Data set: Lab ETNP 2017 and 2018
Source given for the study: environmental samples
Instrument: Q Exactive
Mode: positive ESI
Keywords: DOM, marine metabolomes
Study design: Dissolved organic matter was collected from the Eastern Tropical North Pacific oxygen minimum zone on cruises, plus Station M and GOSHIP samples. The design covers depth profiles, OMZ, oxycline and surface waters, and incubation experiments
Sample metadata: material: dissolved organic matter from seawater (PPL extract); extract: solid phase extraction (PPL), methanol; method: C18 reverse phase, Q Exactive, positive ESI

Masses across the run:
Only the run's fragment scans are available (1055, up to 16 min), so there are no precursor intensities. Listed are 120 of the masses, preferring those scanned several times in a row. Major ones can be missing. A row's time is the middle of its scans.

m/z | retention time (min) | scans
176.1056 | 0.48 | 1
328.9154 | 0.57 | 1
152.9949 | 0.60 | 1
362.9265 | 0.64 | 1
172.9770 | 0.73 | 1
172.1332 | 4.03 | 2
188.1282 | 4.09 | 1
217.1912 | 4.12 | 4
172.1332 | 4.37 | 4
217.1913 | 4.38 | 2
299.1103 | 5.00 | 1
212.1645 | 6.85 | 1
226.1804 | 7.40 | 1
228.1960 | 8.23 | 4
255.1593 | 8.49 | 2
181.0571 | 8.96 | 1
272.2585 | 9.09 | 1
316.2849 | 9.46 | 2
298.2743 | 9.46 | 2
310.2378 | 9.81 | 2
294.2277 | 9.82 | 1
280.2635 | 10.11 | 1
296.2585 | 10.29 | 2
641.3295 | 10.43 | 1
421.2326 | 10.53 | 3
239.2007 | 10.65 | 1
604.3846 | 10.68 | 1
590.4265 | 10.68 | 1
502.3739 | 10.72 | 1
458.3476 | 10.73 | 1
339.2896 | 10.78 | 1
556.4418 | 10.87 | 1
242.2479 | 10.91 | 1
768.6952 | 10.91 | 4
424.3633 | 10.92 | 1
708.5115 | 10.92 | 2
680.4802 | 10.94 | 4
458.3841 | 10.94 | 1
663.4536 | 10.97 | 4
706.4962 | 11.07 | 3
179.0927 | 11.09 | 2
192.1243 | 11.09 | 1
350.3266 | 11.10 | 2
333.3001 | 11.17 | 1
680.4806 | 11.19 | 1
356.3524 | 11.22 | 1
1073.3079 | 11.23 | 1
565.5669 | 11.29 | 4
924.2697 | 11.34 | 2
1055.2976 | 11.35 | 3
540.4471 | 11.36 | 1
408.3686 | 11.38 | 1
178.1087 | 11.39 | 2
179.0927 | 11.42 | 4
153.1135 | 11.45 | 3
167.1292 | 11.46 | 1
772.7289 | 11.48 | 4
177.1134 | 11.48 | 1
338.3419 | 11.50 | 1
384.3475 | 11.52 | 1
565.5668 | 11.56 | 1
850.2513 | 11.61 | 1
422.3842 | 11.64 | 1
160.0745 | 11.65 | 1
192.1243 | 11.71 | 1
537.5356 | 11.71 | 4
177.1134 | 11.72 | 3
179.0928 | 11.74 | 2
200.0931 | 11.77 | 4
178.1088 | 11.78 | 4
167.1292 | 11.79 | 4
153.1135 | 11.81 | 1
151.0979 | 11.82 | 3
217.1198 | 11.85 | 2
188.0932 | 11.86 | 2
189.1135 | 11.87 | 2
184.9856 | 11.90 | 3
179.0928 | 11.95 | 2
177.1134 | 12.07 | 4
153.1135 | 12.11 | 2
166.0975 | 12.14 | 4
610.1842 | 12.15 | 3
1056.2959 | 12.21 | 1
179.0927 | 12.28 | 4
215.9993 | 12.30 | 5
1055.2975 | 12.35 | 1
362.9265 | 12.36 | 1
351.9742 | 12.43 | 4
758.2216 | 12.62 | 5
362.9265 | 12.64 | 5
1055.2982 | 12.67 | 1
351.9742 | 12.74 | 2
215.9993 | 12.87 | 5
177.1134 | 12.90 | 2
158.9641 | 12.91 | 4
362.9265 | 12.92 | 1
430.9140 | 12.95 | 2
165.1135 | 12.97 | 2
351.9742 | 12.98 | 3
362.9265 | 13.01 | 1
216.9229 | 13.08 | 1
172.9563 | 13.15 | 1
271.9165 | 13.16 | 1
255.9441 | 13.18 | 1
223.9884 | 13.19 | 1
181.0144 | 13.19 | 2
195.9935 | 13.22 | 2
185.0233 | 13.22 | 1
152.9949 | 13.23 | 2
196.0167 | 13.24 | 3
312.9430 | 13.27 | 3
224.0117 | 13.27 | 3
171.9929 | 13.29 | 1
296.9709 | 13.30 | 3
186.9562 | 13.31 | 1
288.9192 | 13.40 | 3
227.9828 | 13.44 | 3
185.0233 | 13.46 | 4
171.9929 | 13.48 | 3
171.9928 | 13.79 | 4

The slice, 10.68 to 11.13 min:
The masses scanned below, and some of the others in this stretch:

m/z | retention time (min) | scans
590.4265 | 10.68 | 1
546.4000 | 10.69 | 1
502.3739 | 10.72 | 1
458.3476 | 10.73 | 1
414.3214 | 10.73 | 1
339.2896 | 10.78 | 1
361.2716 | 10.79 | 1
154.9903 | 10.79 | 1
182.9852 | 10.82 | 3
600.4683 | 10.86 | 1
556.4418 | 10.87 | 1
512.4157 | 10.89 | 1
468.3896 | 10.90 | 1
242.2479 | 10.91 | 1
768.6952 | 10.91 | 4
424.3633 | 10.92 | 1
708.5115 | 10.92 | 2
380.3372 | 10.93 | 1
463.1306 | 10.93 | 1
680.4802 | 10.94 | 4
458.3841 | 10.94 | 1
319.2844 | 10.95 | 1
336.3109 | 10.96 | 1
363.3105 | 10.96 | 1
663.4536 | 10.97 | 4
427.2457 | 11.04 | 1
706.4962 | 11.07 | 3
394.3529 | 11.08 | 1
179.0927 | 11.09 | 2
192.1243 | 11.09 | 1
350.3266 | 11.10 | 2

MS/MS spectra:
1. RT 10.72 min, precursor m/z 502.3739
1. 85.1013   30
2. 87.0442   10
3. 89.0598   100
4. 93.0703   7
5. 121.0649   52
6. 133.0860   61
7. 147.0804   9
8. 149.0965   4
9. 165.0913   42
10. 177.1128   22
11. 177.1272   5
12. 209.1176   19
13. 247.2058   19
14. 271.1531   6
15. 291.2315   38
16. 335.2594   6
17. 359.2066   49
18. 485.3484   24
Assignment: Ion C27H52NO7+, likely [M+NH4]+ of C27H48O7; structure open. (p = 1.00).
Structure candidates for C27H48O7 [M+NH4]+, most likely first: CCCCCCC(C)(C)c1ccc(OCCOCCOCCOCCOCCOCCO)cc1 (0.21) | CCCCCCCCCc1ccc(OCCOCCOCCOCCOCCOCCO)cc1 (0.14) | something else (0.65)
Peak formulas, by exact mass: 485.3484 = C27H49O7+ (loss of NH3) | 359.2066 = C18H31O7+ | 247.2058 = C17H27O+ | 209.1176 = C12H17O3+ | 177.1272 = C12H17O+ | 165.0913 = C10H13O2+ | 149.0965 = C10H13O+ | 147.0804 = C10H11O+ | 121.0649 = C8H9O+ | 93.0703 = C7H9+ | 87.0442 = C4H7O2+ | 85.1013 = C6H13+

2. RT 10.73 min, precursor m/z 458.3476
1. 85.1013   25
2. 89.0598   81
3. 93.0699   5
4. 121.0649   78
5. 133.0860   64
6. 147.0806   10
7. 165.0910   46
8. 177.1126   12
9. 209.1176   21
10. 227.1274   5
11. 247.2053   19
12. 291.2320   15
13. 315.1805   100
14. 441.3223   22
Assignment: Ion C25H48NO6+, likely [M+NH4]+ of C25H44O6; structure open. (p = 1.00). Likely class: Benzene and substituted derivatives.
Structure candidates for C25H44O6 [M+NH4]+, most likely first: CCCCCCC(C)(C)c1ccc(OCCOCCOCCOCCOCCO)cc1 (0.28) | CCCCCCCCCc1ccc(OCCOCCOCCOCCOCCO)cc1 (0.14) | something else (0.58)
Peak formulas, by exact mass: 441.3223 = C25H45O6+ (loss of NH3) | 315.1805 = C16H27O6+ | 247.2053 = C17H27O+ | 227.1274 = C12H19O4+ | 209.1176 = C12H17O3+ | 165.0910 = C10H13O2+ | 147.0806 = C10H11O+ | 121.0649 = C8H9O+ | 93.0699 = C7H9+ | 85.1013 = C6H13+

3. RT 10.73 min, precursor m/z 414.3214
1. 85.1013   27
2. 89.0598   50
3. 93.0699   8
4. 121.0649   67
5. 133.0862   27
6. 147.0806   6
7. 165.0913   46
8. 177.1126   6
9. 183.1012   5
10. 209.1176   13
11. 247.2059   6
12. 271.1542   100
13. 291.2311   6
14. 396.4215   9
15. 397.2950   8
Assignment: Ion C23H44NO5+, likely [M+NH4]+ of C23H40O5; structure open. (p = 1.00).
Peak formulas, by exact mass: 397.2950 = C23H41O5+ (loss of NH3) | 271.1542 = C14H23O5+ | 209.1176 = C12H17O3+ | 183.1012 = C10H15O3+ | 165.0913 = C10H13O2+ | 147.0806 = C10H11O+ | 121.0649 = C8H9O+ | 93.0699 = C7H9+ | 85.1013 = C6H13+

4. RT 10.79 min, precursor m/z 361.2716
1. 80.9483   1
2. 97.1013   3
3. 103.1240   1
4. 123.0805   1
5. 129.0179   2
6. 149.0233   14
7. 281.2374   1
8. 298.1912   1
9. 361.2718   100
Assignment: Ion formula C21H38NaO3+; adduct and structure open. This ion alone may not settle the call.

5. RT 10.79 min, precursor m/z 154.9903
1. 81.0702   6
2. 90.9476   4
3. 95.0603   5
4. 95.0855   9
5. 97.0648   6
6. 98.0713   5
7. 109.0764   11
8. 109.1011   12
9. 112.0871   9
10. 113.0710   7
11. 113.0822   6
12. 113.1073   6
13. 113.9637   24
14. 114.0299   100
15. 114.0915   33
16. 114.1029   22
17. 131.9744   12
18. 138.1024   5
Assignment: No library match. No formula scored well.

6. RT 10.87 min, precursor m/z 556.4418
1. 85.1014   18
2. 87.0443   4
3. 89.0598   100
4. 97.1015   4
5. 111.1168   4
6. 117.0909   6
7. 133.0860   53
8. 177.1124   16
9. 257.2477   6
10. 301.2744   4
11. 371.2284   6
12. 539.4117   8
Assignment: [M+NH4]+ of C28H58O9; a weak lead is Octaethylene glycol monododecyl ether, CCCCCCCCCCCCOCCOCCOCCOCCOCCOCCOCCOCCO or something close to it. (p = 0.58). Likely class: Organooxygen compounds.
Peak formulas, by exact mass: 371.2284 = C16H35O9+ | 301.2744 = C18H37O3+ | 257.2477 = C16H33O2+ | 177.1124 = C8H17O4+ | 133.0860 = C6H13O3+ | 117.0909 = C6H13O2+ | 111.1168 = C8H15+ | 97.1015 = C7H13+ | 89.0598 = C4H9O2+ | 87.0443 = C4H7O2+ | 85.1014 = C6H13+

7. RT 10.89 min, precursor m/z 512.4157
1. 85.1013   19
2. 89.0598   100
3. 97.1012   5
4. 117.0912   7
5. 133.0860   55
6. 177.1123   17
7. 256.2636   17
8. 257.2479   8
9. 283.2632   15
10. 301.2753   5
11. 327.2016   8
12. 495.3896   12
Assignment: [M+NH4]+ of C26H54O8; a weak lead is Dodecylheptaglycol, CCCCCCCCCCCCOCCOCCOCCOCCOCCOCCOCCO or something close to it. (p = 0.70). Likely class: Organooxygen compounds.
Peak formulas, by exact mass: 495.3896 = C26H55O8+ (loss of NH3) | 327.2016 = C14H31O8+ | 257.2479 = C16H33O2+ | 256.2636 = C16H34NO+ | 177.1123 = C8H17O4+ | 133.0860 = C6H13O3+ | 117.0912 = C6H13O2+ | 97.1012 = C7H13+ | 89.0598 = C4H9O2+ | 85.1013 = C6H13+

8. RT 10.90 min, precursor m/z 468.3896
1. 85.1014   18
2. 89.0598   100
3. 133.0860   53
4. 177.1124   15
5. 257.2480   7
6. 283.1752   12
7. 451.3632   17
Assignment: Ion C24H54NO7+, likely [M+NH4]+ of C24H50O7; structure open. (p = 0.82).
Structure candidates for C24H50O7 [M+NH4]+, most likely first: Hexaethylene glycol monododecyl ether, CCCCCCCCCCCCOCCOCCOCCOCCOCCOCCO (0.38) | CCCCCCCCCCC(C)OCCOCCOCCOCCOCCOCCO (in silico) (0.05) | something else (0.57)
Peak formulas, by exact mass: 451.3632 = C24H51O7+ (loss of NH3) | 283.1752 = C12H27O7+ | 257.2480 = C16H33O2+ | 85.1014 = C6H13+

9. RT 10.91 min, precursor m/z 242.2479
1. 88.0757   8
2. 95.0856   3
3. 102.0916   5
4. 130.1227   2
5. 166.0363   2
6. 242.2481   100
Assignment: Ion C15H32NO+, likely [M+H]+ of C15H31NO; structure open. (p = 0.90).
Structure candidates for C15H31NO [M+H]+, most likely first: Pentadecanamide, CCCCCCCCCCCCCCC(N)=O (0.32) | N-tridecylacetamide, CCCCCCCCCCCCCNC(C)=O (0.04) | N-methyltetradecanamide, CCCCCCCCCCCCCC(=O)NC (0.03) | something else (0.61)
Peak formulas, by exact mass: 242.2481 = precursor | 130.1227 = C7H16NO+ | 102.0916 = C5H12NO+ | 95.0856 = C7H11+ | 88.0757 = C4H10NO+

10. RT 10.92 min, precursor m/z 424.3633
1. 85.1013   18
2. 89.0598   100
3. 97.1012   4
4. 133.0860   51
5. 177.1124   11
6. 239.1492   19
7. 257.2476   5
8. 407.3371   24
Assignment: [M+NH4]+ of C22H46O6; probably Laureth-5, CCCCCCCCCCCCOCCOCCOCCOCCOCCO or a near isomer. (p = 0.82).
Peak formulas, by exact mass: 407.3371 = C22H47O6+ (loss of NH3) | 239.1492 = C10H23O6+ | 97.1012 = C7H13+ | 85.1013 = C6H13+

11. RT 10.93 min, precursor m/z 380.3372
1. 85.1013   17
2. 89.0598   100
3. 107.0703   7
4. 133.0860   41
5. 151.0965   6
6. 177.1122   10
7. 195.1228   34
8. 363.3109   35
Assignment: [M+NH4]+ of C20H42O5; probably 3,6,9,12-Tetraoxatetracosan-1-ol, CCCCCCCCCCCCOCCOCCOCCOCCO or a near isomer. (p = 0.83). Likely class: Organooxygen compounds.
Peak formulas, by exact mass: 363.3109 = C20H43O5+ (loss of NH3) | 195.1228 = C8H19O5+ | 151.0965 = C6H15O4+ | 107.0703 = C4H11O3+ | 85.1013 = C6H13+

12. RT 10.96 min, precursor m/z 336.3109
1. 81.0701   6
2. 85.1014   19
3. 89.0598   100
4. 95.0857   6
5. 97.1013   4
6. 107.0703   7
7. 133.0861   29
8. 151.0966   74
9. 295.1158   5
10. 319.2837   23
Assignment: [M+NH4]+ of C18H38O4; probably Triethylene Glycol Monododecyl Ether, CCCCCCCCCCCCOCCOCCOCCO or a near isomer. (p = 0.71). Likely class: Organooxygen compounds.
Peak formulas, by exact mass: 319.2837 = C18H39O4+ (loss of NH3) | 151.0966 = C6H15O4+ | 107.0703 = C4H11O3+ | 97.1013 = C7H13+ | 95.0857 = C7H11+ | 85.1014 = C6H13+ | 81.0701 = C6H9+

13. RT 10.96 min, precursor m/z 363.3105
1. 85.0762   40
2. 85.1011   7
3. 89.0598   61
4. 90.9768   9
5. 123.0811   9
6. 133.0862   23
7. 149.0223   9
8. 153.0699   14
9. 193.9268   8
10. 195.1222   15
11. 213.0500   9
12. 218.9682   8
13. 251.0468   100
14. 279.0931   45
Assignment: Appears at about the same time as scan 11, and the two masses fit one molecule, C20H42O5, as [M+NH4]+ there and [M+H]+ here. The ion is then C20H43O5+.

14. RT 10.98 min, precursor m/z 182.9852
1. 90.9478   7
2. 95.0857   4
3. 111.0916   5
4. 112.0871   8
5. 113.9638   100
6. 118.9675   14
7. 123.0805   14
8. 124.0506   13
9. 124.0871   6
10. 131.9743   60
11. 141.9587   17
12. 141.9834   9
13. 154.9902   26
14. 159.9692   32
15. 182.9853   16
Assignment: Reads as inorganic or metal-containing ion. A better scan would help confirm this. (p = 0.78)

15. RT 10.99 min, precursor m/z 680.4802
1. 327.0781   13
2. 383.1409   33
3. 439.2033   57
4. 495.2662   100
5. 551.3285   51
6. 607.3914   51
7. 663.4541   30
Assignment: Likely Tris(2,4-di-tert-butylphenyl)phosphate, CC(C)(C)c1ccc(OP(=O)(Oc2ccc(C(C)(C)C)cc2C(C)(C)C)Oc2ccc(C(C)(C)C)cc2C(C)(C)C)c(C(C)(C)C)c1 (C42H63O4P, [M+NH4]+). (p = 0.84). Likely class: Organic phosphoric acids and derivatives.
Structure candidates for C42H63O4P [M+NH4]+, most likely first: Tris(2,4-di-tert-butylphenyl)phosphate, CC(C)(C)c1ccc(OP(=O)(Oc2ccc(C(C)(C)C)cc2C(C)(C)C)Oc2ccc(C(C)(C)C)cc2C(C)(C)C)c(C(C)(C)C)c1 (0.84) | something else (0.16)
Peak formulas, by exact mass: 663.4541 = C42H64O4P+ (loss of NH3) | 607.3914 = C38H56O4P+ (loss of C4H11N) | 551.3285 = C34H48O4P+ | 495.2662 = C30H40O4P+ | 439.2033 = C26H32O4P+ | 383.1409 = C22H24O4P+ | 327.0781 = C18H16O4P+

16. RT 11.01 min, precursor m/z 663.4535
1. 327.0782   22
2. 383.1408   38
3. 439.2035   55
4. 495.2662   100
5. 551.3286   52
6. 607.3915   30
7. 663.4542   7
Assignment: Elutes with scan 15, and together they fit one molecule, C42H63O4P, as [M+NH4]+ there and [M+H]+ here. Tris(2,4-di-tert-butylphenyl)phosphate, C42H63O4P, [M+H]+, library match (level 2). SMILES CC(C)(C)c1ccc(OP(=O)(Oc2ccc(C(C)(C)C)cc2C(C)(C)C)Oc2ccc(C(C)(C)C)cc2C(C)(C)C)c(C(C)(C)C)c1. Belongs to Organic acids and derivatives / Organic phosphoric acids and derivatives.
Peak formulas, by exact mass: 663.4542 = precursor | 607.3915 = C38H56O4P+ (loss of C4H8) | 551.3286 = C34H48O4P+ | 495.2662 = C30H40O4P+ | 439.2035 = C26H32O4P+ | 383.1408 = C22H24O4P+

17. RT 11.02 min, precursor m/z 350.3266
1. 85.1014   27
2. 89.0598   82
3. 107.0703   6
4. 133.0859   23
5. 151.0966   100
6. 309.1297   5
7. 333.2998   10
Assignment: [M+NH4]+ of C19H40O4; a weak lead is 2-[2-(2-tridecoxyethoxy)ethoxy]ethanol, CCCCCCCCCCCCCOCCOCCOCCO or something close to it. (p = 0.57).
Peak formulas, by exact mass: 333.2998 = C19H41O4+ (loss of NH3) | 151.0966 = C6H15O4+ | 107.0703 = C4H11O3+ | 85.1014 = C6H13+

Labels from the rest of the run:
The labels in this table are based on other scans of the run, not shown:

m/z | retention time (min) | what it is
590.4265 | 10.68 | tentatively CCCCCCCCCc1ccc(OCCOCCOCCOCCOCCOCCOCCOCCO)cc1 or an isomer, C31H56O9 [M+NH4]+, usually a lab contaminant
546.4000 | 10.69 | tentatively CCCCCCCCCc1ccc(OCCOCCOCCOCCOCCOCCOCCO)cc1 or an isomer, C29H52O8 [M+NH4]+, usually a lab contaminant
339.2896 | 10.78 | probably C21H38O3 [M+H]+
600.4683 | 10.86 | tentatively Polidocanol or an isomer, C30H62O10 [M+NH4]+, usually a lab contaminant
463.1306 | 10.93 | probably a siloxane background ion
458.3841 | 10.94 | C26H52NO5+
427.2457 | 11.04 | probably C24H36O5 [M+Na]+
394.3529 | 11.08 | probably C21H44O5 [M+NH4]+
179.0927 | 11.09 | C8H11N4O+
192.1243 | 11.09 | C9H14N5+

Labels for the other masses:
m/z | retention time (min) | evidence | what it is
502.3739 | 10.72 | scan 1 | probably C27H48O7 [M+NH4]+, in a PEG-type series, so probably a contaminant
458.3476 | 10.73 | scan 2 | probably C25H44O6 [M+NH4]+, in a PEG-type series, so probably a contaminant
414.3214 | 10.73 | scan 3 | probably C23H40O5 [M+NH4]+, in a PEG-type series, so probably a contaminant
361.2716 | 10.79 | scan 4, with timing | probably [M+Na]+ of the molecule that gives 339.2896 (C21H38O3)
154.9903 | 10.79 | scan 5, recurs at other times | unknown (perhaps background, or a peak's tail)
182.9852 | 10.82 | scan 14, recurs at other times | probably an inorganic or metal-containing ion (perhaps background, or a peak's tail)
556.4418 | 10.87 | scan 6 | tentatively Octaethylene glycol monododecyl ether or an isomer, C28H58O9 [M+NH4]+, usually a lab contaminant
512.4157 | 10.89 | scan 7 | tentatively Dodecylheptaglycol or an isomer, C26H54O8 [M+NH4]+, usually a lab contaminant
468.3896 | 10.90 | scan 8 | probably C24H50O7 [M+NH4]+, in a PEG-type series, so probably a contaminant
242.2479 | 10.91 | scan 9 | probably C15H31NO [M+H]+
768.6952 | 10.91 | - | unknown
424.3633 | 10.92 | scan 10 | likely Laureth-5 or an isomer, C22H46O6 [M+NH4]+, usually a lab contaminant
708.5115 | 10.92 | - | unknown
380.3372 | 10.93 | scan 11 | likely 3,6,9,12-Tetraoxatetracosan-1-ol or an isomer, C20H42O5 [M+NH4]+, usually a lab contaminant
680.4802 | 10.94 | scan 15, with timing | probably [M+NH4]+ of the molecule that gives 663.4536 (putatively Tris(2,4-di-tert-butylphenyl)phosphate), usually a lab contaminant
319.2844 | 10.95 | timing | probably [M+H]+ of the molecule that gives 336.3109 (likely Triethylene Glycol Monododecyl Ether or an isomer), usually a lab contaminant
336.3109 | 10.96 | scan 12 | likely Triethylene Glycol Monododecyl Ether or an isomer, C18H38O4 [M+NH4]+, usually a lab contaminant
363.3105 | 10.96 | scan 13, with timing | probably [M+H]+ of the molecule that gives 380.3372 (likely 3,6,9,12-Tetraoxatetracosan-1-ol or an isomer), usually a lab contaminant
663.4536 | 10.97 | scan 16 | putatively Tris(2,4-di-tert-butylphenyl)phosphate, C42H63O4P [M+H]+, usually a lab contaminant
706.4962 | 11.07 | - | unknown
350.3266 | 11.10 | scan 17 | tentatively 2-[2-(2-tridecoxyethoxy)ethoxy]ethanol or an isomer, C19H40O4 [M+NH4]+, usually a lab contaminant

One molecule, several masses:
- At 10.78 min, 2 masses probably come from one molecule, C21H38O3: 339.2896 [M+H]+ and 361.2716 [M+Na]+.
- At 10.93 min, 2 masses probably come from one molecule, likely 3,6,9,12-Tetraoxatetracosan-1-ol or an isomer (C20H42O5), usually a lab contaminant: 380.3372 [M+NH4]+ and 363.3105 [M+H]+.
- At 10.96 min, 2 masses probably come from one molecule, likely Triethylene Glycol Monododecyl Ether or an isomer (C18H38O4), usually a lab contaminant: 336.3109 [M+NH4]+ and 319.2844 [M+H]+.
- At 10.97 min, 2 masses probably come from one molecule, putatively Tris(2,4-di-tert-butylphenyl)phosphate (C42H63O4P), usually a lab contaminant: 663.4536 [M+H]+ and 680.4802 [M+NH4]+.